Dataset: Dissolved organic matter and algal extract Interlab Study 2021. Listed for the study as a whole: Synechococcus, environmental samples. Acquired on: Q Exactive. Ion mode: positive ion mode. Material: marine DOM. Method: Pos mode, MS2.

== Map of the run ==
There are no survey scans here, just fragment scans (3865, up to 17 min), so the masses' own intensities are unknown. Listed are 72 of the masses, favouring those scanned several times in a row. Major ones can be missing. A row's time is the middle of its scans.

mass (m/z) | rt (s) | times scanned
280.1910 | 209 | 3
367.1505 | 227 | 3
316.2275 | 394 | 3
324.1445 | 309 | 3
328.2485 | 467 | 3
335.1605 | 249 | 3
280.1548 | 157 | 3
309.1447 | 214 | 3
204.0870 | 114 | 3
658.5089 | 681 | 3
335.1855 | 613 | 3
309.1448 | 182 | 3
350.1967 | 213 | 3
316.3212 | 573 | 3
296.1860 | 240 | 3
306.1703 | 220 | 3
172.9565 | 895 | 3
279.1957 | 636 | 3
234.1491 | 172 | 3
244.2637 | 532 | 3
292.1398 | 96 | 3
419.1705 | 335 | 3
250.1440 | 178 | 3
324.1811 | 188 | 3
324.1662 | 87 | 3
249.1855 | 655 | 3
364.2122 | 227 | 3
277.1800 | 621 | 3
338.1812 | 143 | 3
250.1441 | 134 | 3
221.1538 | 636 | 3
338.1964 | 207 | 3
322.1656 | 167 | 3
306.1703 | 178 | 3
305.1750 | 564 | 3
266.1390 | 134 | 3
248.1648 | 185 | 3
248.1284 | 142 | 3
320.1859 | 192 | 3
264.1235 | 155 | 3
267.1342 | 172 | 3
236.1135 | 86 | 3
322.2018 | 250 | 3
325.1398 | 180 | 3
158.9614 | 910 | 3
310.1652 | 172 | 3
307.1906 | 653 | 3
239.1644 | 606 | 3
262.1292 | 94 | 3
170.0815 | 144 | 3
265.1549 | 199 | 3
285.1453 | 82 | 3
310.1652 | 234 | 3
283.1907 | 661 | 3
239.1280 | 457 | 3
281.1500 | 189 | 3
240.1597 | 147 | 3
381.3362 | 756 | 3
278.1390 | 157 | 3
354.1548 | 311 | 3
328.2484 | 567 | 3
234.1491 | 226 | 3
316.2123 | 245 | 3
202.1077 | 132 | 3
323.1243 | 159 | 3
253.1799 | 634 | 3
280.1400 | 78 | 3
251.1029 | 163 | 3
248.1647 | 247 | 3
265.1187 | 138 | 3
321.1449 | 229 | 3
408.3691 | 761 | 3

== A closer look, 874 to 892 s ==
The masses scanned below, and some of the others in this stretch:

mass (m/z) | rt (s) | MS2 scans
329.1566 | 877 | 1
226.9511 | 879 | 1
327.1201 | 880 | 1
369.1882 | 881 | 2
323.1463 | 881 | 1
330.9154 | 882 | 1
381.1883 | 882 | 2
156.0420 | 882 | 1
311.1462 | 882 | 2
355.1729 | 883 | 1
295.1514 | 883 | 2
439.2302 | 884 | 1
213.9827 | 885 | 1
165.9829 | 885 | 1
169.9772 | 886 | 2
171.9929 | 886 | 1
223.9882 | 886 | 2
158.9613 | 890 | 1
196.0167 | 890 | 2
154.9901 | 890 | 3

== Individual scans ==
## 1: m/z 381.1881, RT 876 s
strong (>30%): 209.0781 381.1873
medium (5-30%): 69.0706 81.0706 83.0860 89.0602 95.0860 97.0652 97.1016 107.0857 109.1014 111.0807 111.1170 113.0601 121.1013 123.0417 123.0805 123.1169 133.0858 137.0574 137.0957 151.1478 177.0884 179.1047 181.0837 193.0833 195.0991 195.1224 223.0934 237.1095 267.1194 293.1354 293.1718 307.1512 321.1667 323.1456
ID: Ion C18H30NaO7+, likely [M+Na]+ of C18H30O7; structure open. Confidence 0.88.
Peak assignments:
- 381.1873 C18H30NaO7+ precursor
- 321.1667 C16H26NaO5+ (C2H4O2 lost)
- 307.1512 C15H24NaO5+ (C3H6O2 lost)
- 293.1718 C15H26NaO4+ (C3H4O3 lost)
- 293.1354 C14H22NaO5+ (C4H8O2 lost)
- 237.1095 C11H18NaO4+
- 209.0781 C9H14NaO4+
- 195.1224 C8H19O5+
- 195.0991 C9H16NaO3+
- 193.0833 C9H14NaO3+
- 181.0837 C8H14NaO3+
- 179.1047 C9H16NaO2+
- 177.0884 C9H14NaO2+
- 151.1478 C11H19+
- 137.0957 C9H13O+
- 137.0574 C6H10NaO2+
- 123.1169 C9H15+
- 123.0417 C5H8NaO2+
- 113.0601 C6H9O2+
- 111.1170 C8H15+
- 111.0807 C7H11O+
- 109.1014 C8H13+
- 107.0857 C8H11+
- 97.1016 C7H13+
- 97.0652 C6H9O+
- 95.0860 C7H11+
- 89.0602 C4H9O2+
- 83.0860 C6H11+
- 81.0706 C6H9+
- 69.0706 C5H9+

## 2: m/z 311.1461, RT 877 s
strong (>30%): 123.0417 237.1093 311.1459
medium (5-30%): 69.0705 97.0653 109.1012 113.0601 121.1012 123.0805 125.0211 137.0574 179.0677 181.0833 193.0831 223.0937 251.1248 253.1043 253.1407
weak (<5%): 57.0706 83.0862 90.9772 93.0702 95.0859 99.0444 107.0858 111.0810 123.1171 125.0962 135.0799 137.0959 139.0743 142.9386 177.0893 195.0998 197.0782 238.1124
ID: Ion C14H24NaO6+, likely [M+Na]+ of C14H24O6; structure open. Confidence 0.83.
Peak assignments:
- 311.1459 C14H24NaO6+ precursor
- 253.1407 C12H22NaO4+ (C2H2O2 lost)
- 253.1043 C11H18NaO5+ (C3H6O lost)
- 237.1093 C11H18NaO4+ (C3H6O2 lost)
- 223.0937 C10H16NaO4+ (C4H8O2 lost)
- 197.0782 C8H14NaO4+
- 195.0998 C9H16NaO3+
- 193.0831 C9H14NaO3+
- 181.0833 C8H14NaO3+
- 179.0677 C8H12NaO3+
- 177.0893 C9H14NaO2+
- 139.0743 C6H12NaO2+
- 137.0959 C9H13O+
- 137.0574 C6H10NaO2+
- 125.0962 C8H13O+
- 125.0211 C4H6NaO3+
- 123.1171 C9H15+
- 123.0417 C5H8NaO2+
- 113.0601 C6H9O2+
- 111.0810 C7H11O+
- 109.1012 C8H13+
- 107.0858 C8H11+
- 99.0444 C5H7O2+
- 97.0653 C6H9O+
- 95.0859 C7H11+
- 93.0702 C7H9+
- 83.0862 C6H11+
- 69.0705 C5H9+
- 57.0706 C4H9+

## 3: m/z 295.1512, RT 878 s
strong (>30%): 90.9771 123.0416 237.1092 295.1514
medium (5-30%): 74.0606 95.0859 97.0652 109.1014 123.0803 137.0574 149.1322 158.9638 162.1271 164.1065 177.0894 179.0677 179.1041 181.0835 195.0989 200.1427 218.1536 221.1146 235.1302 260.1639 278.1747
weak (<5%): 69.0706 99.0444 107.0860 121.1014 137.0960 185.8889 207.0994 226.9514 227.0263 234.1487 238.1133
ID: Best ion formula, uncertain: C14H24NaO5+.

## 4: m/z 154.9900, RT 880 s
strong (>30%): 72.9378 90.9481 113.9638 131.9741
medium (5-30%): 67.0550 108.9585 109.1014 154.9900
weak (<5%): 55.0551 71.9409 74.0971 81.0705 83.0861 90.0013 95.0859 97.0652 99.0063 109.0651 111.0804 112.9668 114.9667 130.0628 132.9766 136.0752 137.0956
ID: Reads as inorganic or metal-containing ion. Confidence 0.80.

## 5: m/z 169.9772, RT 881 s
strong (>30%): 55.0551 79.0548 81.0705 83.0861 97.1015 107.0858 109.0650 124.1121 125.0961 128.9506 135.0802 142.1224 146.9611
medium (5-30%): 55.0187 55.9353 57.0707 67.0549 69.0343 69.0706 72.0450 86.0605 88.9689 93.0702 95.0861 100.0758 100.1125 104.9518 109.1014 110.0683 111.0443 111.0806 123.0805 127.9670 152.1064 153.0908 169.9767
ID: Reads as inorganic or metal-containing ion. A better scan would help confirm this. Confidence 0.76.

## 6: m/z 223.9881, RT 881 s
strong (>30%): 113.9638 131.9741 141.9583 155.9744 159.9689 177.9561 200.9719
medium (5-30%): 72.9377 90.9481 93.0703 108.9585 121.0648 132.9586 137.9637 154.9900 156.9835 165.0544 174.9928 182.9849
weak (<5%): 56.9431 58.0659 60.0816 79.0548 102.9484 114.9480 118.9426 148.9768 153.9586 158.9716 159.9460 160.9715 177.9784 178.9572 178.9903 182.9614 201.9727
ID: Reads as inorganic or metal-containing ion. Confidence 0.80.

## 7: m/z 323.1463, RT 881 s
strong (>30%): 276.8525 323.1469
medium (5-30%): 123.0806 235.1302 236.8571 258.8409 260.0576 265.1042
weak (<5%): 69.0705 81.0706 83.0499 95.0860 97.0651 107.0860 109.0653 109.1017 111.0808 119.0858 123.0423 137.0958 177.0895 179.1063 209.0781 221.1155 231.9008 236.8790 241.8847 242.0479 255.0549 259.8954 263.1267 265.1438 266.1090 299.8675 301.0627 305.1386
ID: Ion C15H24NaO6+, likely [M+Na]+ of C15H24O6; structure open.

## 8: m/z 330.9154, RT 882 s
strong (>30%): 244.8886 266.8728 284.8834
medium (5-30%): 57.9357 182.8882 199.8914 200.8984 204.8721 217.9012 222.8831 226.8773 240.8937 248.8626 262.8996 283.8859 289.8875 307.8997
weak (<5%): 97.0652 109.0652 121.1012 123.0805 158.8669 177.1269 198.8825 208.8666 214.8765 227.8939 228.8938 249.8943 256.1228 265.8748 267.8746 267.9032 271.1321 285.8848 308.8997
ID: Reads as inorganic or metal-containing ion. Confidence 0.80.

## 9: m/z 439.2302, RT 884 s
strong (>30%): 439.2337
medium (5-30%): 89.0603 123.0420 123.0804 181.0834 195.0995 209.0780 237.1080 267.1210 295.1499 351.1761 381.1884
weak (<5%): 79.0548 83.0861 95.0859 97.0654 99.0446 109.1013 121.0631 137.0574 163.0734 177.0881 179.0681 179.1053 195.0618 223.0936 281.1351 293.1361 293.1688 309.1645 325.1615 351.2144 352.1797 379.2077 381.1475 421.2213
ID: Ion C21H36NaO8+, likely [M+Na]+ of C21H36O8; structure open. Confidence 0.98.
Peak assignments:
- 439.2337 C21H36NaO8+ precursor
- 421.2213 C21H34NaO7+ (H2O lost)
- 381.1884 C18H30NaO7+ (C3H6O lost)
- 351.2144 C18H32NaO5+ (C3H4O3 lost)
- 325.1615 C15H26NaO6+
- 293.1361 C14H22NaO5+
- 267.1210 C12H20NaO5+
- 223.0936 C10H16NaO4+
- 209.0780 C9H14NaO4+
- 195.0995 C9H16NaO3+
- 181.0834 C8H14NaO3+
- 179.1053 C9H16NaO2+
- 179.0681 C8H12NaO3+
- 163.0734 C8H12NaO2+
- 137.0574 C6H10NaO2+
- 123.0420 C5H8NaO2+
- 121.0631 C6H10NaO+
- 109.1013 C8H13+
- 99.0446 C5H7O2+
- 97.0654 C6H9O+
- 95.0859 C7H11+
- 89.0603 C4H9O2+
- 83.0861 C6H11+
- 79.0548 C6H7+

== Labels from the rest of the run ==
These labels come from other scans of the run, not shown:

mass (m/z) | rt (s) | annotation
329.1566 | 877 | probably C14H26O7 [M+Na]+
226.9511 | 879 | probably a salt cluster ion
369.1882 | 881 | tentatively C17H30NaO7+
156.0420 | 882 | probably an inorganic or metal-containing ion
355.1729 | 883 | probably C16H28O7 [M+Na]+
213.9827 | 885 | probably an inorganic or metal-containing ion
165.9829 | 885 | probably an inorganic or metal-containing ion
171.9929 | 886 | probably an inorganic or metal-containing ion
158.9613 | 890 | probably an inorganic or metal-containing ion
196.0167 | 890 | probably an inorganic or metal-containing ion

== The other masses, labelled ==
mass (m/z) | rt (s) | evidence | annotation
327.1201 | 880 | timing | probably [M+K]+ of the molecule that gives 311.1462 (C14H24O6)
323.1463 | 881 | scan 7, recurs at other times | probably C15H24O6 [M+Na]+ (perhaps background, or a peak's tail)
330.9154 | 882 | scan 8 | probably an inorganic or metal-containing ion
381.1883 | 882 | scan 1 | probably C18H30O7 [M+Na]+
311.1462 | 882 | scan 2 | probably C14H24O6 [M+Na]+
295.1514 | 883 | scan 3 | tentatively C14H24NaO5+
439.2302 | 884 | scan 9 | probably C21H36O8 [M+Na]+
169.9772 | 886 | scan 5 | probably an inorganic or metal-containing ion
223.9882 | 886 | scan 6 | probably an inorganic or metal-containing ion
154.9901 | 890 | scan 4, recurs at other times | probably an inorganic or metal-containing ion (perhaps background, or a peak's tail)

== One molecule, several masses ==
- At 882 s, 2 masses probably come from one molecule, C14H24O6: 311.1462 [M+Na]+ and 327.1201 [M+K]+.